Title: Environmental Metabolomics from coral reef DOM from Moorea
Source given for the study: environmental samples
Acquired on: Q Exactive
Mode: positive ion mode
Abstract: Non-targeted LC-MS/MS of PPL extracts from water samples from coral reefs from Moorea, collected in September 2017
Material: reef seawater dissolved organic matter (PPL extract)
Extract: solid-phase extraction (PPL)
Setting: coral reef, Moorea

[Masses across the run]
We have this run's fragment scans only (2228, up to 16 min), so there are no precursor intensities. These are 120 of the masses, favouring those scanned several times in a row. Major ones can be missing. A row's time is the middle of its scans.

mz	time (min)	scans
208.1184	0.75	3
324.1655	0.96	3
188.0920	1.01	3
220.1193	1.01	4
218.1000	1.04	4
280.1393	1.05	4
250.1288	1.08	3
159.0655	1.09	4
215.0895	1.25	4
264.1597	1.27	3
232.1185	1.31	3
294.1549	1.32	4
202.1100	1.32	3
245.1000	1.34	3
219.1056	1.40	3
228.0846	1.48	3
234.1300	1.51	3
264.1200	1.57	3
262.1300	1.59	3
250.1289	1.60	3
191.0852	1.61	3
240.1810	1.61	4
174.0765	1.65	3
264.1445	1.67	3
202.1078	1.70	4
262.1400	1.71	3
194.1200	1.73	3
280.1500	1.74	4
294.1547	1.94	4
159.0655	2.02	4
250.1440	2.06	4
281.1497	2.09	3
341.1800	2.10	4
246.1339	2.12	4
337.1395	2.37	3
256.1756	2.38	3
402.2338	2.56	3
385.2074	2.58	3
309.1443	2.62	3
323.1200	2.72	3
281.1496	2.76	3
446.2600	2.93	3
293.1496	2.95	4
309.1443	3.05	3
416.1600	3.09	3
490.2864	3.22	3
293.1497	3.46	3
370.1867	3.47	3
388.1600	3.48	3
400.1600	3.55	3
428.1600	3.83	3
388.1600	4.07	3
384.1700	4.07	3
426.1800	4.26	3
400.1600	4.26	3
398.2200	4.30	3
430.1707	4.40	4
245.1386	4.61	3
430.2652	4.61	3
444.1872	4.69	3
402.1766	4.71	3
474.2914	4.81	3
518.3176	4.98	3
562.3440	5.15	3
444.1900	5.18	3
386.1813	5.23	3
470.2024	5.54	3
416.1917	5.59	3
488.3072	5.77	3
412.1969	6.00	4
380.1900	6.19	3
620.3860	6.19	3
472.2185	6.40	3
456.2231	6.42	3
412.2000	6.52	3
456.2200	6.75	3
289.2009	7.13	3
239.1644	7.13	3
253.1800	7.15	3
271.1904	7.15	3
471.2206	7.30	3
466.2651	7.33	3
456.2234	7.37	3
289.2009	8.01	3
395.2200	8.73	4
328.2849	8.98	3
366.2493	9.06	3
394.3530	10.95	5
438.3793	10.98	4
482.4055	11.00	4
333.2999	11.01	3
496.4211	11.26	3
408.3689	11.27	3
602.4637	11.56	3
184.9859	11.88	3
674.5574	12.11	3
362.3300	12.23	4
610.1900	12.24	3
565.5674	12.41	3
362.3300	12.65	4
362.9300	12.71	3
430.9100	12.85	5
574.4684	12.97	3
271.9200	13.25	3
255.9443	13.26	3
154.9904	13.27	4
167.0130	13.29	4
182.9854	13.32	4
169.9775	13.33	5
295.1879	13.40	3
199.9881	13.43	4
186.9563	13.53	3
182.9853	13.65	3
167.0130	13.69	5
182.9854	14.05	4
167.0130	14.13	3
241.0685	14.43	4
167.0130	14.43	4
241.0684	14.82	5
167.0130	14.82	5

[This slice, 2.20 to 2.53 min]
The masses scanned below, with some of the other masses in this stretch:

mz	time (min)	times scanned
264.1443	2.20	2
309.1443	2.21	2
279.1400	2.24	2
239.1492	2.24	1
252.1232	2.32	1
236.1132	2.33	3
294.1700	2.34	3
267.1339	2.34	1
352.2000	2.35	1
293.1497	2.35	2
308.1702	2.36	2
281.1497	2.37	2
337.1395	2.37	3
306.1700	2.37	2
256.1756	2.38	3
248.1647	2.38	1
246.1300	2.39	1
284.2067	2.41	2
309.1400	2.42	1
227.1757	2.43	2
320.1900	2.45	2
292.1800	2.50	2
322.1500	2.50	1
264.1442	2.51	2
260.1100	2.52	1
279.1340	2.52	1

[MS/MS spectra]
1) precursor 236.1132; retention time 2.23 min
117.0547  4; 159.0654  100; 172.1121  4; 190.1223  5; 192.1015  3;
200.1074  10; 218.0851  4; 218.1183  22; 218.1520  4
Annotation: [M+NH4]+ of C9H14O6, probably triacetin, CC(=O)OCC(COC(C)=O)OC(C)=O.
Ranked candidates for C9H14O6 [M+NH4]+:
- triacetin, CC(=O)OCC(COC(C)=O)OC(C)=O, p=0.81
- 1,1-diacetyloxypropan-2-yl acetate, CC(=O)OC(C)C(OC(C)=O)OC(C)=O, p=0.04
- not listed, p=0.15
Peaks:
- 159.0654: C7H11O4+

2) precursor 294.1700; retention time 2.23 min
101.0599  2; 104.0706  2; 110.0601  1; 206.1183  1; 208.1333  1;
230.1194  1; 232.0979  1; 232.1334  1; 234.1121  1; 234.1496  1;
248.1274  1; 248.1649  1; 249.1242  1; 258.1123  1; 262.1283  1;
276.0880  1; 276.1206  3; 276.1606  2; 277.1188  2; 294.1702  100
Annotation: Composition C16H24NO4+; not identified further. A better scan would help confirm this.
Peaks:
- 101.0599: C5H9O2+
- 104.0706: C4H10NO2+
- 110.0601: C6H8NO+
- 206.1183: C12H16NO2+
- 208.1333: C12H18NO2+
- 232.0979: C13H14NO3+
- 232.1334: C14H18NO2+
- 234.1121: C13H16NO3+
- 234.1496: C14H20NO2+
- 248.1274: C14H18NO3+
- 248.1649: C15H22NO2+
- 276.1606: C16H22NO3+
- 294.1702: C16H24NO4+ precursor

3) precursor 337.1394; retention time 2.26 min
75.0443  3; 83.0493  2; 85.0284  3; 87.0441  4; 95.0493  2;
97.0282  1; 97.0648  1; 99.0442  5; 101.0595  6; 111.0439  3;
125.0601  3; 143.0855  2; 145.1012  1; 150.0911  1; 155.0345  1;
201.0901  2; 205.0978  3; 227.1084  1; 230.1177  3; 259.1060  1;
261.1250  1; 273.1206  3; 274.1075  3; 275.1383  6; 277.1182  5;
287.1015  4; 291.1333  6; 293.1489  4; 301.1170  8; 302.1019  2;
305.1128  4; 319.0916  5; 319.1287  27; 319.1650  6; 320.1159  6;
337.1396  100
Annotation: Composition C16H21N2O6+; not identified further.
Peaks:
- 75.0443: C3H7O2+
- 83.0493: C5H7O+
- 85.0284: C4H5O2+
- 87.0441: C4H7O2+
- 95.0493: C6H7O+
- 97.0282: C5H5O2+
- 97.0648: C6H9O+
- 99.0442: C5H7O2+
- 101.0595: C5H9O2+
- 111.0439: C6H7O2+
- 125.0601: C7H9O2+
- 143.0855: C11H11+
- 145.1012: C11H13+
- 150.0911: C9H12NO+
- 155.0345: C7H7O4+
- 205.0978: C11H13N2O2+
- 230.1177: C14H16NO2+
- 273.1206: C12H19NO6+•
- 274.1075: C15H16NO4+
- 275.1383: C15H19N2O3+
- 277.1182: C14H17N2O4+
- 291.1333: C15H19N2O4+
- 293.1489: C15H21N2O4+
- 302.1019: C16H16NO5+
- 305.1128: C15H17N2O5+
- 319.1287: C16H19N2O5+
- 337.1396: C16H21N2O6+ precursor

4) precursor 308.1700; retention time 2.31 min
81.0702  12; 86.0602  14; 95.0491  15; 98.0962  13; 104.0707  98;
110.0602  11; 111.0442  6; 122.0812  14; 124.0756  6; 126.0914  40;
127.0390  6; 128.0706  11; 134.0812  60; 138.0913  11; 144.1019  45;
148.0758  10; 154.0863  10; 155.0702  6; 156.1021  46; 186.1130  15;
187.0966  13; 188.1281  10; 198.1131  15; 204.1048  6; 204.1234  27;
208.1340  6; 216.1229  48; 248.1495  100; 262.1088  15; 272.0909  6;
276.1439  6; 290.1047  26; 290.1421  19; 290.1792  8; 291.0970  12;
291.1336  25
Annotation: Ion formula probably C13H26NO7+.
Peaks:
- 81.0702: C6H9+
- 86.0602: C4H8NO+
- 95.0491: C6H7O+
- 98.0962: C6H12N+
- 104.0707: C4H10NO2+
- 110.0602: C6H8NO+
- 111.0442: C6H7O2+
- 122.0812: C4H12NO3+
- 124.0756: C7H10NO+
- 126.0914: C7H12NO+
- 127.0390: C6H7O3+
- 128.0706: C6H10NO2+
- 134.0812: C5H12NO3+
- 138.0913: C8H12NO+
- 144.1019: C7H14NO2+
- 148.0758: C9H10NO+
- 154.0863: C8H12NO2+
- 155.0702: C8H11O3+
- 156.1021: C8H14NO2+
- 186.1130: C9H16NO3+
- 187.0966: C9H15O4+
- 188.1281: C9H18NO3+
- 198.1131: C10H16NO3+
- 204.1234: C9H18NO4+
- 208.1340: C12H18NO2+
- 216.1229: C10H18NO4+
- 248.1495: C11H22NO5+
- 276.1439: C12H22NO6+

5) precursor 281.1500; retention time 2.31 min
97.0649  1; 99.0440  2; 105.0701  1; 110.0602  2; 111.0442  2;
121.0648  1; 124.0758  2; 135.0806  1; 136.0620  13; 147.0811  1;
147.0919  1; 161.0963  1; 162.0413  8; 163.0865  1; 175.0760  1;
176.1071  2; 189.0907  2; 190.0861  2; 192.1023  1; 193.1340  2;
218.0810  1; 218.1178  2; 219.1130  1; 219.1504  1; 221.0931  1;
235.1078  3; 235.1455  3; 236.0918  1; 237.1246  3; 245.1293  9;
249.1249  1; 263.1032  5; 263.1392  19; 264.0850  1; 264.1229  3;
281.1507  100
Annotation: Composition C14H21N2O4+; not identified further.
Peaks:
- 97.0649: C6H9O+
- 99.0440: C5H7O2+
- 105.0701: C8H9+
- 110.0602: C6H8NO+
- 111.0442: C6H7O2+
- 121.0648: C8H9O+
- 124.0758: C7H10NO+
- 135.0806: C9H11O+
- 147.0811: C10H11O+
- 147.0919: C9H11N2+
- 161.0963: C11H13O+
- 163.0865: C9H11N2O+
- 175.0760: C11H11O2+
- 176.1071: C11H14NO+
- 189.0907: C12H13O2+
- 190.0861: C11H12NO2+
- 192.1023: C11H14NO2+
- 193.1340: C11H17N2O+
- 218.0810: C12H12NO3+
- 218.1178: C13H16NO2+
- 219.1130: C12H15N2O2+
- 221.0931: C11H13N2O3+
- 235.1078: C12H15N2O3+
- 236.0918: C12H14NO4+
- 245.1293: C14H17N2O2+
- 263.1392: C14H19N2O3+
- 264.1229: C14H18NO4+
- 281.1507: C14H21N2O4+ precursor

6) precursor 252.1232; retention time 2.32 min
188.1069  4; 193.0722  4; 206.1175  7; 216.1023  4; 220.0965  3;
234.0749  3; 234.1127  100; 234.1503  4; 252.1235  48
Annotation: C13H18NO4+; most likely C13H17NO4 as [M+H]+. No structure assigned.
Peaks:
- 206.1175: C12H16NO2+
- 216.1023: C13H14NO2+
- 234.1127: C13H16NO3+
- 252.1235: C13H18NO4+ precursor

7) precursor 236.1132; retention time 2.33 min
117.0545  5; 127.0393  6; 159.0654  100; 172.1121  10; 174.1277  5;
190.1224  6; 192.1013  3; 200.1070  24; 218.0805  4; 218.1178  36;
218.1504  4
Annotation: [M+NH4]+ of C9H14O6, probably triacetin, CC(=O)OCC(COC(C)=O)OC(C)=O.
Ranked candidates for C9H14O6 [M+NH4]+:
- triacetin, CC(=O)OCC(COC(C)=O)OC(C)=O, p=0.80
- 1,1-diacetyloxypropan-2-yl acetate, CC(=O)OC(C)C(OC(C)=O)OC(C)=O, p=0.04
- not listed, p=0.16
Peaks:
- 117.0545: C5H9O3+
- 127.0393: C6H7O3+
- 159.0654: C7H11O4+

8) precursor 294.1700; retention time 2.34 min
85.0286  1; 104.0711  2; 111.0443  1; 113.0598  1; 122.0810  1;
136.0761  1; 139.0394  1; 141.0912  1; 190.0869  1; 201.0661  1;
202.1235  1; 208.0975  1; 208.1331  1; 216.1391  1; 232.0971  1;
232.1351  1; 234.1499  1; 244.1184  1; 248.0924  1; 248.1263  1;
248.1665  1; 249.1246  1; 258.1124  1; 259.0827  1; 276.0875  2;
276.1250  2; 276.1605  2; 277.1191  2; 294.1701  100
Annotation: Ion formula probably C16H24NO4+.
Peaks:
- 85.0286: C4H5O2+
- 104.0711: C4H10NO2+
- 111.0443: C6H7O2+
- 113.0598: C6H9O2+
- 122.0810: C4H12NO3+
- 136.0761: C8H10NO+
- 139.0394: C7H7O3+
- 141.0912: C8H13O2+
- 190.0869: C11H12NO2+
- 202.1235: C13H16NO+
- 208.0975: C11H14NO3+
- 208.1331: C12H18NO2+
- 216.1391: C14H18NO+
- 232.0971: C13H14NO3+
- 234.1499: C14H20NO2+
- 276.1605: C16H22NO3+
- 294.1701: C16H24NO4+ precursor

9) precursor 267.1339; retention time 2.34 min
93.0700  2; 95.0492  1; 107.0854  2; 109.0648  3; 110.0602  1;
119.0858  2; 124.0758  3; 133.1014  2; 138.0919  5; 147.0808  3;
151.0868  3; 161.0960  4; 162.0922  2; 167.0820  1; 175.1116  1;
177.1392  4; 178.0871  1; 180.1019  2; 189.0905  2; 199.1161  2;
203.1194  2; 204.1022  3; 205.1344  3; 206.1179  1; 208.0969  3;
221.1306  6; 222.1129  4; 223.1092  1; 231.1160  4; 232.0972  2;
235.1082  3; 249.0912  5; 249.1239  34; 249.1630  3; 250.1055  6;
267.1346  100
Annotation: Composition C13H19N2O4+; not identified further.
Peaks:
- 93.0700: C7H9+
- 107.0854: C8H11+
- 109.0648: C7H9O+
- 119.0858: C9H11+
- 124.0758: C7H10NO+
- 133.1014: C10H13+
- 138.0919: C8H12NO+
- 147.0808: C10H11O+
- 151.0868: C8H11N2O+
- 161.0960: C11H13O+
- 162.0922: C10H12NO+
- 177.1392: C11H17N2+
- 180.1019: C10H14NO2+
- 189.0905: C12H13O2+
- 204.1022: C12H14NO2+
- 205.1344: C12H17N2O+
- 208.0969: C11H14NO3+
- 222.1129: C12H16NO3+
- 232.0972: C13H14NO3+
- 235.1082: C12H15N2O3+
- 249.1239: C13H17N2O3+
- 267.1346: C13H19N2O4+ precursor

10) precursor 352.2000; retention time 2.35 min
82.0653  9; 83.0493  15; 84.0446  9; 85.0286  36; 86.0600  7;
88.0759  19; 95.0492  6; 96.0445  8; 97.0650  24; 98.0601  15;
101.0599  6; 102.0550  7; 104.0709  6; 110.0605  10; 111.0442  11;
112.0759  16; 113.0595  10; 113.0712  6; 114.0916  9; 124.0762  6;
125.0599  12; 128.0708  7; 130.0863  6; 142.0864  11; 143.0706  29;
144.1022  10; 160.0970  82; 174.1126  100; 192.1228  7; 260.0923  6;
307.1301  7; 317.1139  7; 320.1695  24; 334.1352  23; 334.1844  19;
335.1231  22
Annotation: Small ions: 174.1126 C8H16NO3+, 160.0970 C7H14NO3+, 144.1022 C7H14NO2+, 143.0706 C7H11O3+, 142.0864 C7H12NO2+, 130.0863 C6H12NO2+, 128.0708 C6H10NO2+, 125.0599 C7H9O2+, 124.0762 C7H10NO+, 114.0916 C6H12NO+, 113.0712 C5H9N2O+, 113.0595 C6H9O2+, 112.0759 C6H10NO+, 111.0442 C6H7O2+, 110.0605 C6H8NO+, 104.0709 C4H10NO2+, 102.0550 C4H8NO2+, 101.0599 C5H9O2+, 98.0601 C5H8NO+, 97.0650 C6H9O+, 96.0445 C5H6NO+, 95.0492 C6H7O+, 88.0759 C4H10NO+, 86.0600 C4H8NO+, 85.0286 C4H5O2+, 84.0446 C4H6NO+, 83.0493 C5H7O+, 82.0653 C5H8N+. No confident formula. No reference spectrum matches.

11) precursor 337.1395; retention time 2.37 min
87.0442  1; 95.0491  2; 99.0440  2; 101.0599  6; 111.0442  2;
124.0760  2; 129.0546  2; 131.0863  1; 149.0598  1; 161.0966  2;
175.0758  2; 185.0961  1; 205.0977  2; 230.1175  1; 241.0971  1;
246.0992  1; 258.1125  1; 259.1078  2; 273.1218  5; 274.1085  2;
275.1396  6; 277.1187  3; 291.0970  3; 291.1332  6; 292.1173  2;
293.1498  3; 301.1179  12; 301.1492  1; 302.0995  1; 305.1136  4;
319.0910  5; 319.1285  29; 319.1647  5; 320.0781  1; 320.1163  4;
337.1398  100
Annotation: C16H21N2O6+; most likely C16H20N2O6 as [M+H]+. No structure assigned.
Peaks:
- 95.0491: C6H7O+
- 99.0440: C5H7O2+
- 101.0599: C5H9O2+
- 111.0442: C6H7O2+
- 124.0760: C7H10NO+
- 129.0546: C6H9O3+
- 149.0598: C9H9O2+
- 161.0966: C11H13O+
- 175.0758: C11H11O2+
- 185.0961: C13H13O+
- 205.0977: C11H13N2O2+
- 259.1078: C14H15N2O3+
- 273.1218: C12H19NO6+•
- 274.1085: C15H16NO4+
- 275.1396: C15H19N2O3+
- 277.1187: C14H17N2O4+
- 291.0970: C14H15N2O5+
- 291.1332: C15H19N2O4+
- 292.1173: C15H18NO5+
- 293.1498: C15H21N2O4+
- 301.1179: C16H17N2O4+
- 305.1136: C15H17N2O5+
- 319.1285: C16H19N2O5+
- 337.1398: C16H21N2O6+ precursor

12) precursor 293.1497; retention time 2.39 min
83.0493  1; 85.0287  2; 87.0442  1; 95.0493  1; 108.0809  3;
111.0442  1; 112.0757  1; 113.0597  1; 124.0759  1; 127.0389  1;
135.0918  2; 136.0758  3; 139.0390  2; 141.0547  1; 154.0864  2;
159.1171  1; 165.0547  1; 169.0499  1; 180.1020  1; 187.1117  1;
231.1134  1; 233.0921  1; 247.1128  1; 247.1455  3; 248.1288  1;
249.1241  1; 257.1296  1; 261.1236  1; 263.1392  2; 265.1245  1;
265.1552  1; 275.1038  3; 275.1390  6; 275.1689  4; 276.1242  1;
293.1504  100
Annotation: Composition C15H21N2O4+; not identified further.
Peaks:
- 83.0493: C5H7O+
- 85.0287: C4H5O2+
- 87.0442: C4H7O2+
- 95.0493: C6H7O+
- 108.0809: C7H10N+
- 111.0442: C6H7O2+
- 112.0757: C6H10NO+
- 113.0597: C6H9O2+
- 124.0759: C7H10NO+
- 127.0389: C6H7O3+
- 135.0918: C8H11N2+
- 136.0758: C8H10NO+
- 139.0390: C7H7O3+
- 141.0547: C7H9O3+
- 154.0864: C8H12NO2+
- 159.1171: C12H15+
- 165.0547: C9H9O3+
- 169.0499: C8H9O4+
- 180.1020: C10H14NO2+
- 187.1117: C13H15O+
- 231.1134: C13H15N2O2+
- 233.0921: C12H13N2O3+
- 248.1288: C14H18NO3+
- 249.1241: C13H17N2O3+
- 257.1296: C15H17N2O2+
- 261.1236: C14H17N2O3+
- 263.1392: C14H19N2O3+
- 265.1552: C14H21N2O3+
- 275.1390: C15H19N2O3+
- 276.1242: C15H18NO4+
- 293.1504: C15H21N2O4+ precursor

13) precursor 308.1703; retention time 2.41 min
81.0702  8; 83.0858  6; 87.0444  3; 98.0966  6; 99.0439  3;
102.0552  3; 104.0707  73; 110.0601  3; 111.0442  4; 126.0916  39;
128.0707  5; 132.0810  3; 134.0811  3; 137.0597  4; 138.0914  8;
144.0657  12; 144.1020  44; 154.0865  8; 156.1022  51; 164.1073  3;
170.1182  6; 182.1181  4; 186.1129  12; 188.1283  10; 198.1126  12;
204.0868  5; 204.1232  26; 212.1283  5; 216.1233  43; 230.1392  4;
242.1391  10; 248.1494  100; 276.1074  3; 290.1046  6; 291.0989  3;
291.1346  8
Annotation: Ion formula probably C13H26NO7+. A better scan would help confirm this.
Peaks:
- 81.0702: C6H9+
- 83.0858: C6H11+
- 98.0966: C6H12N+
- 104.0707: C4H10NO2+
- 126.0916: C7H12NO+
- 128.0707: C6H10NO2+
- 138.0914: C8H12NO+
- 144.0657: C6H10NO3+
- 144.1020: C7H14NO2+
- 154.0865: C8H12NO2+
- 156.1022: C8H14NO2+
- 170.1182: C9H16NO2+
- 186.1129: C9H16NO3+
- 188.1283: C9H18NO3+
- 198.1126: C10H16NO3+
- 204.0868: C8H14NO5+
- 204.1232: C9H18NO4+
- 212.1283: C11H18NO3+
- 216.1233: C10H18NO4+
- 230.1392: C11H20NO4+
- 242.1391: C12H20NO4+
- 248.1494: C11H22NO5+

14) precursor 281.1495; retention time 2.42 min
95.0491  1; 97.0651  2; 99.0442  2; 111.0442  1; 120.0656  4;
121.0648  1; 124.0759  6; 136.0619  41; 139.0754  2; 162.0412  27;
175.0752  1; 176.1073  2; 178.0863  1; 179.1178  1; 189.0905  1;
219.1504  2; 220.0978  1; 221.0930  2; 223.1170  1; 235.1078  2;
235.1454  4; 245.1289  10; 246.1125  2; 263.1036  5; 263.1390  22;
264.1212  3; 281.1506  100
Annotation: Ion formula probably C14H21N2O4+.

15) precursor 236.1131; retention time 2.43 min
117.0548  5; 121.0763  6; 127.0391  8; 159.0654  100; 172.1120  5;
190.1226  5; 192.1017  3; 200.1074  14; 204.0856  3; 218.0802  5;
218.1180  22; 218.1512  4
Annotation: [M+NH4]+ of C9H14O6, probably triacetin, CC(=O)OCC(COC(C)=O)OC(C)=O.
Ranked candidates for C9H14O6 [M+NH4]+:
- triacetin, CC(=O)OCC(COC(C)=O)OC(C)=O, p=0.79
- 1,1-diacetyloxypropan-2-yl acetate, CC(=O)OC(C)C(OC(C)=O)OC(C)=O, p=0.04
- not listed, p=0.17
Peaks:
- 117.0548: C5H9O3+
- 127.0391: C6H7O3+
- 159.0654: C7H11O4+

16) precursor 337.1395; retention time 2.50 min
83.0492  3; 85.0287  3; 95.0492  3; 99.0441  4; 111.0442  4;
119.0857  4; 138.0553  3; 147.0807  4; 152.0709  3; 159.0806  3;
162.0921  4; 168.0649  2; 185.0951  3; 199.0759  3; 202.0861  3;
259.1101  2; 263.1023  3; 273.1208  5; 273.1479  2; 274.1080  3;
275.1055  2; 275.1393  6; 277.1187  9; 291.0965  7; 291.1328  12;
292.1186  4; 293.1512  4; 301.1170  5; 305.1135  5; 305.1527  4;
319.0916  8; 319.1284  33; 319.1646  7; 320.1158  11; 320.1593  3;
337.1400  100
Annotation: Composition C16H21N2O6+; not identified further.
Peaks:
- 83.0492: C5H7O+
- 85.0287: C4H5O2+
- 95.0492: C6H7O+
- 99.0441: C5H7O2+
- 111.0442: C6H7O2+
- 119.0857: C9H11+
- 138.0553: C7H8NO2+
- 147.0807: C10H11O+
- 152.0709: C8H10NO2+
- 159.0806: C11H11O+
- 162.0921: C10H12NO+
- 168.0649: C8H10NO3+
- 199.0759: C13H11O2+
- 202.0861: C12H12NO2+
- 263.1023: C13H15N2O4+
- 273.1208: C12H19NO6+•
- 274.1080: C15H16NO4+
- 275.1393: C15H19N2O3+
- 277.1187: C14H17N2O4+
- 292.1186: C15H18NO5+
- 305.1135: C15H17N2O5+
- 319.1284: C16H19N2O5+
- 337.1400: C16H21N2O6+ precursor

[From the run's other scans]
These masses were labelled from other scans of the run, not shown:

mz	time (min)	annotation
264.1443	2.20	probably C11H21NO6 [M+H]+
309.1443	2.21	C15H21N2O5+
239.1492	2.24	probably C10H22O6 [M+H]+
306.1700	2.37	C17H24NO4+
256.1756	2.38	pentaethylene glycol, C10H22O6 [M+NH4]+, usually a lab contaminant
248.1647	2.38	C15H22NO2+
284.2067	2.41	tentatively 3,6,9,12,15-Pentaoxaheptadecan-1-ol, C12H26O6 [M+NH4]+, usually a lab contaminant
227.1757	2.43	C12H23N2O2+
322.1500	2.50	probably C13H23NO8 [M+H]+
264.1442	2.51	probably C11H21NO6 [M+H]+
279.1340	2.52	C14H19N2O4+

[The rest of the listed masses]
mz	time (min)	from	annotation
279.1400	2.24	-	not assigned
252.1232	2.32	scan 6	probably C13H17NO4 [M+H]+
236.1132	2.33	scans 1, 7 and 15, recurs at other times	likely triacetin, C9H14O6 [M+NH4]+ (perhaps background, or a peak's tail)
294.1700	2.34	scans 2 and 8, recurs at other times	probably C16H24NO4+ (perhaps background, or a peak's tail)
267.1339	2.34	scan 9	C13H19N2O4+
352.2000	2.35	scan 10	not assigned
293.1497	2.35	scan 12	C15H21N2O4+
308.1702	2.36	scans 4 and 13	tentatively C13H26NO7+
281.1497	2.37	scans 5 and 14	C14H21N2O4+
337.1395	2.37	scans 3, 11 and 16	probably C16H20N2O6 [M+H]+
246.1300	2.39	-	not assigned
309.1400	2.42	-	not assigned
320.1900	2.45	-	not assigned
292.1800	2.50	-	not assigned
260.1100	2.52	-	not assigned